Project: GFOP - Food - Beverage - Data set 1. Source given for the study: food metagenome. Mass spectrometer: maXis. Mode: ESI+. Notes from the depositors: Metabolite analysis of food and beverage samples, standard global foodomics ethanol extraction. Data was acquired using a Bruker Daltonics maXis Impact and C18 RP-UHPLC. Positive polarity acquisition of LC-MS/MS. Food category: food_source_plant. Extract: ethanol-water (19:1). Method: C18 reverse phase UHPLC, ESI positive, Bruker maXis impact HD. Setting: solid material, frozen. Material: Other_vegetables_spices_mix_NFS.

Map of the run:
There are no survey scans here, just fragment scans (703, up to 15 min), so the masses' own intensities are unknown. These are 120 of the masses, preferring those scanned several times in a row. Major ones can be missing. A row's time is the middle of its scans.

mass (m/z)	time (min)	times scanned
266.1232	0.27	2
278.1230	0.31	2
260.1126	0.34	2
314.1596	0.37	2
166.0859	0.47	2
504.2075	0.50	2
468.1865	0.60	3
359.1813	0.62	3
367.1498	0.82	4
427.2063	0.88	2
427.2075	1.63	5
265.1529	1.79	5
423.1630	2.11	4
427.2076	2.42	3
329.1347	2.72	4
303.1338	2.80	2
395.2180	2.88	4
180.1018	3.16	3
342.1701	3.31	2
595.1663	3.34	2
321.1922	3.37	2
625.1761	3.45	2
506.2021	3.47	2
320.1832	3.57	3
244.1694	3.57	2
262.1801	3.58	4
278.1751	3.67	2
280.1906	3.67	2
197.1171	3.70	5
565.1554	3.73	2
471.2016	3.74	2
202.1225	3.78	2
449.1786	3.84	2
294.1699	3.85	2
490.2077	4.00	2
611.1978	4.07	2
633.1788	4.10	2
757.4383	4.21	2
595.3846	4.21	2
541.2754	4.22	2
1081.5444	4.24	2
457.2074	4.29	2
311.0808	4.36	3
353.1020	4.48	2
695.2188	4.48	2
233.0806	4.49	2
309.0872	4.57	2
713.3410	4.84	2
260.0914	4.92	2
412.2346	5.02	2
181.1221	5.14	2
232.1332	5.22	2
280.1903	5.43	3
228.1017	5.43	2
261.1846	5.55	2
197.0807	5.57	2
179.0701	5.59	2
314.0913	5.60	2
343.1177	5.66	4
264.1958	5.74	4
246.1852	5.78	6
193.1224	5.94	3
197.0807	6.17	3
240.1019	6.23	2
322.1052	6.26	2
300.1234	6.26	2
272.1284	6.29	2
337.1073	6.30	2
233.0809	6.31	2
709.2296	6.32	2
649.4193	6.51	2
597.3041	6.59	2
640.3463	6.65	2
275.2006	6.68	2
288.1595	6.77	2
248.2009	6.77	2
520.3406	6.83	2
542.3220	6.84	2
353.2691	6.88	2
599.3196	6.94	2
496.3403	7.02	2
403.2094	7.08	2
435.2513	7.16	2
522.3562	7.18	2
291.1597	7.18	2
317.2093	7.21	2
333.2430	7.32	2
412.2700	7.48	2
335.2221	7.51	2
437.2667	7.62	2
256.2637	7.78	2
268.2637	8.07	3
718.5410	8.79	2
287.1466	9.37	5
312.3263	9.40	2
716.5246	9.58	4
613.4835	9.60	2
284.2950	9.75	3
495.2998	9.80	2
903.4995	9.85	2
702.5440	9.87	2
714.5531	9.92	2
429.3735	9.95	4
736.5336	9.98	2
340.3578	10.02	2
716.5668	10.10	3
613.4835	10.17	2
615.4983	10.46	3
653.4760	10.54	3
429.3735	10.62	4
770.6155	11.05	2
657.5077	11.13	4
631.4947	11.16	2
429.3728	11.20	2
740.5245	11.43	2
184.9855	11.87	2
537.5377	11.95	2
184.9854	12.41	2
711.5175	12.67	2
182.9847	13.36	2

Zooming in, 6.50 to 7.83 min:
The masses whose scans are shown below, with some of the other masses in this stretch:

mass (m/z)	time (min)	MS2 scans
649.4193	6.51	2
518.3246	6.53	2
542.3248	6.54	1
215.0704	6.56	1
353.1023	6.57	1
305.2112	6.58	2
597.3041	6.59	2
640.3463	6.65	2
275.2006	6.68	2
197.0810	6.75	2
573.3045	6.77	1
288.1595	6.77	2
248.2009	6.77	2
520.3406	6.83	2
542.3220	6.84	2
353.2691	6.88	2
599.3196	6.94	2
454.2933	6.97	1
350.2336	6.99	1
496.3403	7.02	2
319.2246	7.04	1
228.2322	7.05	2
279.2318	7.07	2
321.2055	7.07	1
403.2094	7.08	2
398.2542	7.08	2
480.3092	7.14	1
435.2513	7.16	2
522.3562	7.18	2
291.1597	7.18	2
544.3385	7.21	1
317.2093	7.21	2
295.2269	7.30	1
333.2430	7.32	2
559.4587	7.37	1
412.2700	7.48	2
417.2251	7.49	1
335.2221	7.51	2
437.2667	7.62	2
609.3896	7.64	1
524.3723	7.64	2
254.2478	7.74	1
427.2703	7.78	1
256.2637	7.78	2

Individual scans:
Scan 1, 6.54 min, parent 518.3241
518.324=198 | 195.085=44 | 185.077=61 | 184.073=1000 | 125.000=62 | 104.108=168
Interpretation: Fragments are those of a lysophosphatidylcholine. Mass fits LPC 18:3, C26H48NO7P, as [M+H]+.
Peaks: m/z 125.000 C2H6O4P+; m/z 184.073 C5H15NO4P+; m/z 518.324 C26H49NO7P+ (precursor)

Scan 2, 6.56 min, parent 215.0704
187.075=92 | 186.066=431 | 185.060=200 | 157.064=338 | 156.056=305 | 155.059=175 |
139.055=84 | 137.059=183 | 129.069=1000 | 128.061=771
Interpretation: Likely formula C13H10O3 ([M+H]+, ion C13H11O3+).
Peaks: m/z 128.061 C10H8+•; m/z 129.069 C10H9+; m/z 139.055 C11H7+; m/z 156.056 C11H8O+•; m/z 157.064 C11H9O+; m/z 185.060 C12H9O2+; m/z 187.075 C12H11O2+

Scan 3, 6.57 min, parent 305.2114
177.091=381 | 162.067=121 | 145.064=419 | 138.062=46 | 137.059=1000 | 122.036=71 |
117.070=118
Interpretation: Composition C19H29O3+; not identified further. Class: Phenols.
Peaks: m/z 117.070 C9H9+; m/z 137.059 C8H9O2+; m/z 145.064 C10H9O+; m/z 162.067 C10H10O2+•; m/z 177.091 C11H13O2+

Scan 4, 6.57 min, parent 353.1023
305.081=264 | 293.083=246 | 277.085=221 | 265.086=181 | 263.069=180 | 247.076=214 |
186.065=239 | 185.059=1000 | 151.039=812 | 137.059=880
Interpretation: Composition C20H17O6+; not identified further.
Peaks: m/z 137.059 C8H9O2+; m/z 151.039 C8H7O3+; m/z 185.059 C12H9O2+; m/z 263.069 C17H11O3+; m/z 265.086 C17H13O3+; m/z 277.085 C18H13O3+; m/z 305.081 C19H13O4+

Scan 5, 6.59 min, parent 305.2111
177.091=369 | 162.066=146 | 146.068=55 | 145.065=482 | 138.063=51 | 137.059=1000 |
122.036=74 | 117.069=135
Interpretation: [M+H-H2O]+ of C19H30O4, probably 8-Gingerol, CCCCCCCC(O)CC(=O)CCc1ccc(O)c(OC)c1. Class: Phenols.
Chance of each structure for C19H30O4 [M+H-H2O]+: 8-Gingerol, CCCCCCCC(O)CC(=O)CCc1ccc(O)c(OC)c1 (73%); none of these (27%)
Peaks: m/z 117.069 C9H9+; m/z 137.059 C8H9O2+ from *Cc1ccc(O)c(OC)c1; m/z 145.065 C10H9O+; m/z 177.091 C11H13O2+

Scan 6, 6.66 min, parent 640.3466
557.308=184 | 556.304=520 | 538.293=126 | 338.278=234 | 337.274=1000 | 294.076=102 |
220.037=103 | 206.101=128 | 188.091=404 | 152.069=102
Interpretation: Likely formula C29H54NO12P ([M+H]+, ion C29H55NO12P+). Class: Glycerophospholipids.
Chance of each structure for C29H54NO12P [M+H]+: CCCCCC=CCC=CCCCCCCCC(=O)OCC(O)COP(=O)(O)OCCNCC1(O)OCC(O)C(O)C1O (44%); CCCCCC=CCC=CCCCCCCCC(=O)OC(CO)COP(=O)(O)OCCNCC1(O)OCC(O)C(O)C1O (27%); Hexosyl LPE 18:2, CCCCCC=CCC=CCCCCCCCC(=O)OC(CO)COP(=O)(O)OCCNC1OC(CO)C(O)C(O)C1O (6%); none of these (23%)
Peaks: m/z 152.069 C8H10NO2+; m/z 188.091 C8H14NO4+; m/z 206.101 C8H16NO5+; m/z 220.037 C7H11NO5P+; m/z 294.076 C17H12NO4+; m/z 337.274 C21H37O3+; m/z 538.293 C28H45NO7P+; m/z 556.304 C28H47NO8P+

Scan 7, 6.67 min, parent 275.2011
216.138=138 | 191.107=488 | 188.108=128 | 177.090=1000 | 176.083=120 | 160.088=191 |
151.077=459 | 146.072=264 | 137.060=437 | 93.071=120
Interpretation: Composition C18H27O2+; not identified further.
Chance of each structure for C18H28O3 [M+H-H2O]+: CCCCCCCC(O)C=Cc1ccc(OC)c(OC)c1 (in silico) (10%); none of these (90%)
Peaks: m/z 137.060 C8H9O2+; m/z 146.072 C10H10O+•; m/z 160.088 C11H12O+•; m/z 176.083 C11H12O2+•; m/z 177.090 C11H13O2+; m/z 191.107 C12H15O2+

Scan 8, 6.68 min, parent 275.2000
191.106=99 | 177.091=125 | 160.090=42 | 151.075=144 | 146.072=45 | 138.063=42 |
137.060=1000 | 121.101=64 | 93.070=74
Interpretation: Composition C18H27O2+; not identified further.
Peaks: m/z 93.070 C7H9+; m/z 121.101 C9H13+; m/z 137.060 C8H9O2+; m/z 151.075 C9H11O2+; m/z 177.091 C11H13O2+; m/z 191.106 C12H15O2+

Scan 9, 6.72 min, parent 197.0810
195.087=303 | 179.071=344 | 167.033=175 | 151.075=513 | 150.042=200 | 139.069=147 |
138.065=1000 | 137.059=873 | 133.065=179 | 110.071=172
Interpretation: Composition C10H13O4+; not identified further.
Chance of each structure for C10H12O4 [M+H]+: Xanthoxylin, COc1cc(O)c(C(C)=O)c(OC)c1 (38%); Hydroxypestalopyrone, COc1cc(C(C)=CCO)oc(=O)c1 (4%); none of these (58%)
Peaks: m/z 133.065 C9H9O+; m/z 137.059 C8H9O2+; m/z 151.075 C9H11O2+; m/z 167.033 C8H7O4+; m/z 179.071 C10H11O3+

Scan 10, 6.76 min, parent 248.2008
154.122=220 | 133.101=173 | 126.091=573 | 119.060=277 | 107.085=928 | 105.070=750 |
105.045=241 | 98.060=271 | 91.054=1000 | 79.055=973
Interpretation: Likely the lipid FA 12:4 amide of isobutylamine (C16H25NO, [M+H]+).
Peaks: m/z 79.055 C6H7+; m/z 91.054 C7H7+; m/z 98.060 C5H8NO+; m/z 105.070 C8H9+; m/z 107.085 C8H11+; m/z 126.091 C7H12NO+; m/z 133.101 C10H13+; m/z 154.122 C9H16NO+

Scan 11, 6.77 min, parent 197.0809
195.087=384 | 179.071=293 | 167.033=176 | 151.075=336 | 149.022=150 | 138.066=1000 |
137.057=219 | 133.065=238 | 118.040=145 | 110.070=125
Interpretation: Likely formula C10H12O4 ([M+H]+, ion C10H13O4+). Some main peaks are unassigned, so the spectrum may be mixed.

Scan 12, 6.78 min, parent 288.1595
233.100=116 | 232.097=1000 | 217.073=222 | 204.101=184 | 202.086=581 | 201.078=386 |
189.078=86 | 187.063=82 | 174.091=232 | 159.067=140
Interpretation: Composition C17H22NO3+; not identified further.
Chance of each structure: COc1c(CC=C(C)C)c(=O)n(C)c2c(OC)cccc12 as [M+H]+ (12%); Lunacridine, COc1c(CC(O)C(C)C)c(=O)n(C)c2c(OC)cccc12 as [M+H-H2O]+ (11%); 2,4,8-trimethoxy-3-(3-methylbut-2-enyl)quinoline, COc1nc2c(OC)cccc2c(OC)c1CC=C(C)C as [M+H]+ (4%); none of these (73%)
Peaks: m/z 159.067 C10H9NO+•; m/z 174.091 C11H12NO+; m/z 201.078 C12H11NO2+•; m/z 202.086 C12H12NO2+; m/z 204.101 C12H14NO2+; m/z 217.073 C12H11NO3+•; m/z 232.097 C13H14NO3+

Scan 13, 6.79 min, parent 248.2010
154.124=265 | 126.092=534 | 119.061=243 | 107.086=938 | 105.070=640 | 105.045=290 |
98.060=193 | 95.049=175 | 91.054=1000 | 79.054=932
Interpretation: Likely the lipid FA 12:4 amide of isobutylamine (C16H25NO, [M+H]+).
Peaks: m/z 79.054 C6H7+; m/z 91.054 C7H7+; m/z 95.049 C6H7O+; m/z 98.060 C5H8NO+; m/z 105.070 C8H9+; m/z 107.086 C8H11+

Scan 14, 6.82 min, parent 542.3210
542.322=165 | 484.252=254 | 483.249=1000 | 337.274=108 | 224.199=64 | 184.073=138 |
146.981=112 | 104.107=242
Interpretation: Likely formula C26H50NO7P ([M+Na]+, ion C26H50NNaO7P+).
Peaks: m/z 104.107 C5H14NO+; m/z 146.981 C2H5NaO4P+; m/z 337.274 C21H37O3+; m/z 483.249 C23H41NaO7P+; m/z 542.322 C26H50NNaO7P+ (precursor)

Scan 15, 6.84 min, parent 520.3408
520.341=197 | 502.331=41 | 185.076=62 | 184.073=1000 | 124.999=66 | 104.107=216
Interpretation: Appears at about the same time as scan 14, and together they fit one molecule, C26H50NO7P, as [M+Na]+ there and [M+H]+ here. Fragments are those of a lysophosphatidylcholine. Mass fits LPC 18:2, C26H50NO7P, as [M+H]+.
Peaks: m/z 104.107 C5H14NO+; m/z 124.999 C2H6O4P+; m/z 184.073 C5H15NO4P+; m/z 502.331 C26H49NO6P+; m/z 520.341 C26H51NO7P+ (precursor)

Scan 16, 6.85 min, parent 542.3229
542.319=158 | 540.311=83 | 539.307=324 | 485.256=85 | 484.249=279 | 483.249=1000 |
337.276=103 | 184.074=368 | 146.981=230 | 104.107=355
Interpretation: Comes out with scan 15, and the two masses fit one molecule, C26H50NO7P, as [M+H]+ there and [M+Na]+ here. Tentatively the lipid LPC 18:2 (C26H50NO7P, [M+Na]+).
Peaks: m/z 104.107 C5H14NO+; m/z 146.981 C2H5NaO4P+; m/z 337.276 C24H35N+•; m/z 483.249 C23H41NaO7P+; m/z 542.319 C26H50NNaO7P+ (precursor)

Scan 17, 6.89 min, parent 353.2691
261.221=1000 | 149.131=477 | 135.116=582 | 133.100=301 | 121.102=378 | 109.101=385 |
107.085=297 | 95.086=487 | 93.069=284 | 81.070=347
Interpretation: [M+H]+ of MG 18:3, C21H36O4.
Peaks: m/z 81.070 C6H9+; m/z 93.069 C7H9+; m/z 95.086 C7H11+; m/z 107.085 C8H11+; m/z 109.101 C8H13+; m/z 121.102 C9H13+; m/z 133.100 C10H13+; m/z 135.116 C10H15+; m/z 261.221 C18H29O+

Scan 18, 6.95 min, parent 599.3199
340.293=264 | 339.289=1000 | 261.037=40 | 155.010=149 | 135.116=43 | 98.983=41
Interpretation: Likely formula C27H51O12P ([M+H]+, ion C27H52O12P+). Class: Glycerophospholipids.
Peaks: m/z 98.983 H4O4P+; m/z 135.116 C10H15+; m/z 155.010 C3H8O5P+; m/z 261.037 C6H14O9P+; m/z 339.289 C21H39O3+

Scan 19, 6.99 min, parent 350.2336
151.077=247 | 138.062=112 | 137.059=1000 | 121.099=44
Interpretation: Composition C20H32NO4+; not identified further.
Peaks: m/z 137.059 C8H9O2+

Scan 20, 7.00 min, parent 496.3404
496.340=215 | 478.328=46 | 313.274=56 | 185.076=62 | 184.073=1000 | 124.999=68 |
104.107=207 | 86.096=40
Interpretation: Lipid: LPC 16:0 (C24H50NO7P, [M+H]+).
Peaks: m/z 86.096 C5H12N+; m/z 104.107 C5H14NO+; m/z 124.999 C2H6O4P+; m/z 184.073 C5H15NO4P+; m/z 313.274 C19H37O3+; m/z 478.328 C24H49NO6P+; m/z 496.340 C24H51NO7P+ (precursor)

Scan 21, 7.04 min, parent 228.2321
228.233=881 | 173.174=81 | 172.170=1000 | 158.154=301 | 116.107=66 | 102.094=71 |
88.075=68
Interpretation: Likely formula C14H29NO ([M+H]+, ion C14H30NO+). Class: Fatty Acyls.
Chance of each structure for C14H29NO [M+H]+: N-butyldecanamide, CCCCCCCCCC(=O)NCCCC (23%); none of these (77%)
Peaks: m/z 88.075 C4H10NO+; m/z 116.107 C6H14NO+; m/z 158.154 C9H20NO+; m/z 172.170 C10H22NO+; m/z 228.233 C14H30NO+ (precursor)

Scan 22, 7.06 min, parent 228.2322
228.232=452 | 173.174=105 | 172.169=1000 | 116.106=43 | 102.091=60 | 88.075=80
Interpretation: [M+H]+ of C14H29NO; a weak lead is N-butyldecanamide, CCCCCCCCCC(=O)NCCCC or something close to it. Class: Fatty Acyls.
Chance of each structure for C14H29NO [M+H]+: N-butyldecanamide, CCCCCCCCCC(=O)NCCCC (23%); none of these (77%)
Peaks: m/z 88.075 C4H10NO+; m/z 102.091 C5H12NO+; m/z 172.169 C10H22NO+; m/z 228.232 C14H30NO+ (precursor)

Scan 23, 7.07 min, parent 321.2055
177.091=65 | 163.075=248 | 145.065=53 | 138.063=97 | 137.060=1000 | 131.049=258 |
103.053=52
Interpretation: Composition C19H29O4+; not identified further.
Peaks: m/z 131.049 C9H7O+; m/z 137.060 C8H9O2+; m/z 145.065 C10H9O+; m/z 163.075 C10H11O2+; m/z 177.091 C11H13O2+

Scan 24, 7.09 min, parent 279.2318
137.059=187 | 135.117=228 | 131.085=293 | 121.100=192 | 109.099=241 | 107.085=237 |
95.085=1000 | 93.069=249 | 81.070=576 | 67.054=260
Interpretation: Likely the lipid FA 18:3 (C18H30O2, [M+H]+).
Peaks: m/z 67.054 C5H7+; m/z 81.070 C6H9+; m/z 93.069 C7H9+; m/z 95.085 C7H11+; m/z 107.085 C8H11+; m/z 121.100 C9H13+; m/z 131.085 C10H11+; m/z 135.117 C10H15+; m/z 137.059 C8H9O2+

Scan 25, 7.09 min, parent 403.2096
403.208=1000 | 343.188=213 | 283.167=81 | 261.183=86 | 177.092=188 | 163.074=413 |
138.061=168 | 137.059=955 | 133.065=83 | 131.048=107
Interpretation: Likely Diacetoxy-6-gingerdiol, CCCCCC(CC(CCc1ccc(O)c(OC)c1)OC(C)=O)OC(C)=O or a close isomer (C21H32O6, [M+Na]+). Class: Fatty Acyls.
Peaks: m/z 131.048 C9H7O+; m/z 133.065 C9H9O+; m/z 137.059 C8H9O2+; m/z 177.092 C11H13O2+; m/z 261.183 C15H26NaO2+; m/z 283.167 C17H24NaO2+; m/z 343.188 C19H28NaO4+; m/z 403.208 C21H32NaO6+ (precursor)

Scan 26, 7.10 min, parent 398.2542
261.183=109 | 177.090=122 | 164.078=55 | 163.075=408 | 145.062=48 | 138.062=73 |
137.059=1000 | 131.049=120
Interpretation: Comes out with scan 25, and the two masses fit one molecule, C21H32O6, as [M+Na]+ there and [M+NH4]+ here. [M+NH4]+ of C21H32O6; a weak lead is Diacetoxy-6-gingerdiol, CCCCCC(CC(CCc1ccc(O)c(OC)c1)OC(C)=O)OC(C)=O or something close to it. Class: Fatty Acyls.
Peaks: m/z 131.049 C9H7O+; m/z 137.059 C8H9O2+; m/z 163.075 C10H11O2+; m/z 177.090 C11H13O2+; m/z 261.183 C17H25O2+

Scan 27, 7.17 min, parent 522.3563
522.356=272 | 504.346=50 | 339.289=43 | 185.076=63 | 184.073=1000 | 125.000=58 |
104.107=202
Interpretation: [M+H]+ of LPC 18:1, C26H52NO7P (rule-based lipid annotation).
Peaks: m/z 104.107 C5H14NO+; m/z 125.000 C2H6O4P+; m/z 184.073 C5H15NO4P+; m/z 339.289 C21H39O3+; m/z 504.346 C26H51NO6P+; m/z 522.356 C26H53NO7P+ (precursor)

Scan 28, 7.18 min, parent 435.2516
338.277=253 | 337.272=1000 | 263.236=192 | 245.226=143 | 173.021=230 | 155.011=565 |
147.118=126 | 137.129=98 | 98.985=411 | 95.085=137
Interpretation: Tentatively the lipid LPA 18:2 (C21H39O7P, [M+H]+). A better scan would help confirm this.
Peaks: m/z 95.085 C7H11+; m/z 98.985 H4O4P+; m/z 155.011 C3H8O5P+; m/z 173.021 C3H10O6P+; m/z 245.226 C18H29+; m/z 263.236 C18H31O+; m/z 337.272 C21H37O3+

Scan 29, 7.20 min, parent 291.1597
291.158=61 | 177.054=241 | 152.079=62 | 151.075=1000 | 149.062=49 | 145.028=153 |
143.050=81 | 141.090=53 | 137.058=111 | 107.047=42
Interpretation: [M+H]+ of C17H22O4; best candidate, uncertain: [6]-Dehydrogingerdione, CCCCCC(=O)CC(=O)C=Cc1ccc(O)c(OC)c1.
Chance of each structure for C17H22O4 [M+H]+: [6]-Dehydrogingerdione, CCCCCC(=O)CC(=O)C=Cc1ccc(O)c(OC)c1 (65%); none of these (35%)
Peaks: m/z 141.090 C8H13O2+; m/z 143.050 C10H7O+; m/z 145.028 C9H5O2+; m/z 151.075 C9H11O2+; m/z 177.054 C10H9O3+; m/z 291.158 C17H23O4+ (precursor)

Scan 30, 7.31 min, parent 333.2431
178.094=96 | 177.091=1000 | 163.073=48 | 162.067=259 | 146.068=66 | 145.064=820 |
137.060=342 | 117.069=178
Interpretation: [M+H-H2O]+, C21H34O4, OC(CCCCCCCCC)CC(=O)CCc1ccc(O)c(OC)c1, 10-Gingerol [level 2] Chain, branch and double-bond positions are not determined.
Peaks: m/z 117.069 C9H9+; m/z 137.060 C8H9O2+; m/z 145.064 C10H9O+; m/z 162.067 C10H10O2+•; m/z 177.091 C11H13O2+

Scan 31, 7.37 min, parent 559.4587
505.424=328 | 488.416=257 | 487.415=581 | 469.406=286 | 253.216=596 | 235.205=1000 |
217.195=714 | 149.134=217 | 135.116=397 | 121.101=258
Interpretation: Likely formula C32H62O7 ([M+H]+, ion C32H63O7+).
Chance of each structure for C32H62O7 [M+H]+: O=C(O)CCCCCCCCC(O)CCCCCCOC(=O)CCCCCCCCC(O)CCCCCCO (17%); O=C(O)CCCCCCCCC(CCCCCCO)OC(=O)CCCCCCCCC(O)CCCCCCO (6%); none of these (77%)
Peaks: m/z 121.101 C9H13+; m/z 135.116 C10H15+; m/z 217.195 C16H25+; m/z 235.205 C16H27O+; m/z 253.216 C16H29O2+; m/z 487.415 C32H55O3+; m/z 505.424 C32H57O4+

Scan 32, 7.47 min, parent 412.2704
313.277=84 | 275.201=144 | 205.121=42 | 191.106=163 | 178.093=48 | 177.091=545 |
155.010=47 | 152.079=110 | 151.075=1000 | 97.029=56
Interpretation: Likely CCCCCC(CC(CCc1ccc(OC)c(OC)c1)OC(C)=O)OC(C)=O or a close isomer (C22H34O6, [M+NH4]+). Class: Fatty Acyls.
Peaks: m/z 97.029 C5H5O2+; m/z 151.075 C9H11O2+; m/z 177.091 C11H13O2+; m/z 191.106 C12H15O2+; m/z 205.121 C13H17O2+; m/z 275.201 C18H27O2+

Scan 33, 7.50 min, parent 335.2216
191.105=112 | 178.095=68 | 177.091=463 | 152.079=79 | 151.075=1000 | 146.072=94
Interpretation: Composition C20H31O4+; not identified further.
Peaks: m/z 151.075 C9H11O2+; m/z 177.091 C11H13O2+

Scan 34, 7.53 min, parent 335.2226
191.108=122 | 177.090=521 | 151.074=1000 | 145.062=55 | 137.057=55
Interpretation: Composition C20H31O4+; not identified further.
Peaks: m/z 151.074 C9H11O2+; m/z 177.090 C11H13O2+

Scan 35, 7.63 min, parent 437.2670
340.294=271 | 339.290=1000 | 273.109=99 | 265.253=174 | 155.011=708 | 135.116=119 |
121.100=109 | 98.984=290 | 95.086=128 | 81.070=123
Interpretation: Precursor loses H3PO4 to 339.290. Low-mass fragments fit 135.116 C10H15+, 81.070 C6H9+.

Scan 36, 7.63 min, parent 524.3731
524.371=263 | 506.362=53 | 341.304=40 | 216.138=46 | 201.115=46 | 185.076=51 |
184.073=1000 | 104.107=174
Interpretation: Fragments are those of a lysophosphatidylcholine. Mass fits LPC 18:0, C26H54NO7P, as [M+H]+.
Peaks: m/z 104.107 C5H14NO+; m/z 184.073 C5H15NO4P+; m/z 216.138 C14H18NO+; m/z 341.304 C21H41O3+; m/z 506.362 C26H53NO6P+; m/z 524.371 C26H55NO7P+ (precursor)

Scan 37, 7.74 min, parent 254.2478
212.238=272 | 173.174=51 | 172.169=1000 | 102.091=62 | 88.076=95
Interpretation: Likely formula C16H31NO ([M+H]+, ion C16H32NO+).
Chance of each structure for C16H31NO [M+H]+: N-cyclohexyldecanamide, CCCCCCCCCC(=O)NC1CCCCC1 (25%); N-(3-methylcyclopentyl)decanamide, CCCCCCCCCC(=O)NC1CCC(C)C1 (5%); none of these (70%)
Peaks: m/z 88.076 C4H10NO+; m/z 102.091 C5H12NO+; m/z 172.169 C10H22NO+; m/z 212.238 C14H30N+

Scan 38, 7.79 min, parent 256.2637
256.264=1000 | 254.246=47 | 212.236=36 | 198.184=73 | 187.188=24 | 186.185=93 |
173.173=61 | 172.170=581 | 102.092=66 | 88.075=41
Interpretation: [M+H]+ of C16H33NO; best candidate, uncertain: N-hexyldecanamide, CCCCCCCCCC(=O)NCCCCCC.
Chance of each structure for C16H33NO [M+H]+: N-hexyldecanamide, CCCCCCCCCC(=O)NCCCCCC (68%); none of these (32%)
Peaks: m/z 88.075 C4H10NO+; m/z 102.092 C5H12NO+; m/z 172.170 C10H22NO+; m/z 186.185 C11H24NO+; m/z 198.184 C12H24NO+; m/z 212.236 C14H30N+; m/z 256.264 C16H34NO+ (precursor)

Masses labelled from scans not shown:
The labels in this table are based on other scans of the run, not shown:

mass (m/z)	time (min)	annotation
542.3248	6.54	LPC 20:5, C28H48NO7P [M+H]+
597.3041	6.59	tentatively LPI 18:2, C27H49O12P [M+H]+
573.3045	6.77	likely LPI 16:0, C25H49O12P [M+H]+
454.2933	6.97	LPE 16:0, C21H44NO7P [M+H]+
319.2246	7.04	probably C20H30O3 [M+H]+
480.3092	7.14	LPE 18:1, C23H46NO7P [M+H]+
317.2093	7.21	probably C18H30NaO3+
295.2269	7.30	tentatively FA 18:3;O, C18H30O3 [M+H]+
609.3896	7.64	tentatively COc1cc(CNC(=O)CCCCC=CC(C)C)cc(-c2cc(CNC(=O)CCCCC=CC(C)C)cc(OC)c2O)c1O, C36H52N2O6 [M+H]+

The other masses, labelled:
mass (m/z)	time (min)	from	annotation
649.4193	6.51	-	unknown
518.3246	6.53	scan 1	LPC 18:3, C26H48NO7P [M+H]+
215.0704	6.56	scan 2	probably C13H10O3 [M+H]+
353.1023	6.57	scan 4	C20H17O6+
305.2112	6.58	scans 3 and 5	likely 8-Gingerol, C19H30O4 [M+H-H2O]+
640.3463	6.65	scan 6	probably C29H54NO12P [M+H]+
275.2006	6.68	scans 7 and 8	C18H27O2+
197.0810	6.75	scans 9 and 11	probably C10H12O4 [M+H]+ (the spectrum may be mixed)
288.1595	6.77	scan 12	C17H22NO3+
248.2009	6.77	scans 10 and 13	likely FA 12:4 amide of isobutylamine, C16H25NO [M+H]+
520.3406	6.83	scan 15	LPC 18:2, C26H50NO7P [M+H]+
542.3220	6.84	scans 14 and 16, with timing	probably [M+Na]+ of the molecule that gives 520.3406 (LPC 18:2)
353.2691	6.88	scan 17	MG 18:3, C21H36O4 [M+H]+
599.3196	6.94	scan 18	probably C27H51O12P [M+H]+
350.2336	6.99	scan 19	C20H32NO4+
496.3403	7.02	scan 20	LPC 16:0, C24H50NO7P [M+H]+
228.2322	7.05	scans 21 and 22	tentatively N-butyldecanamide or an isomer, C14H29NO [M+H]+
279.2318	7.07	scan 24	likely FA 18:3, C18H30O2 [M+H]+
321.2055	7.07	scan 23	C19H29O4+
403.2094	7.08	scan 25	likely Diacetoxy-6-gingerdiol or an isomer, C21H32O6 [M+Na]+
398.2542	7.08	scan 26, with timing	probably [M+NH4]+ of the molecule that gives 403.2094 (likely Diacetoxy-6-gingerdiol or an isomer)
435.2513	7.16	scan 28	tentatively LPA 18:2, C21H39O7P [M+H]+
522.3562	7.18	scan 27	LPC 18:1, C26H52NO7P [M+H]+
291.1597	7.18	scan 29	tentatively [6]-Dehydrogingerdione, C17H22O4 [M+H]+
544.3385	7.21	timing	probably [M+Na]+ of the molecule that gives 522.3562 (LPC 18:1)
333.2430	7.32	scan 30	putatively 10-Gingerol or an isomer, C21H34O4 [M+H-H2O]+
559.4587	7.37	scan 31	probably C32H62O7 [M+H]+
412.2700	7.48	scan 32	likely CCCCCC(CC(CCc1ccc(OC)c(OC)c1)OC(C)=O)OC(C)=O or an isomer, C22H34O6 [M+NH4]+
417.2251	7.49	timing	probably [M+Na]+ of the molecule that gives 412.2700 (likely CCCCCC(CC(CCc1ccc(OC)c(OC)c1)OC(C)=O)OC(C)=O or an isomer)
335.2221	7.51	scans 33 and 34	C20H31O4+
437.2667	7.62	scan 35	unknown
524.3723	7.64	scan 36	LPC 18:0, C26H54NO7P [M+H]+
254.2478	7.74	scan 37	probably C16H31NO [M+H]+
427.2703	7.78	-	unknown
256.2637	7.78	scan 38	tentatively N-hexyldecanamide, C16H33NO [M+H]+

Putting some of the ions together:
- At 6.83 min, 2 masses probably come from one molecule, LPC 18:2 (C26H50NO7P): 520.3406 [M+H]+ and 542.3220 [M+Na]+.
- At 7.08 min, 2 masses probably come from one molecule, likely Diacetoxy-6-gingerdiol or an isomer (C21H32O6): 403.2094 [M+Na]+ and 398.2542 [M+NH4]+.
- At 7.18 min, 2 masses probably come from one molecule, LPC 18:1 (C26H52NO7P): 522.3562 [M+H]+ and 544.3385 [M+Na]+.
- At 7.48 min, 2 masses probably come from one molecule, likely CCCCCC(CC(CCc1ccc(OC)c(OC)c1)OC(C)=O)OC(C)=O or an isomer (C22H34O6): 412.2700 [M+NH4]+ and 417.2251 [M+Na]+.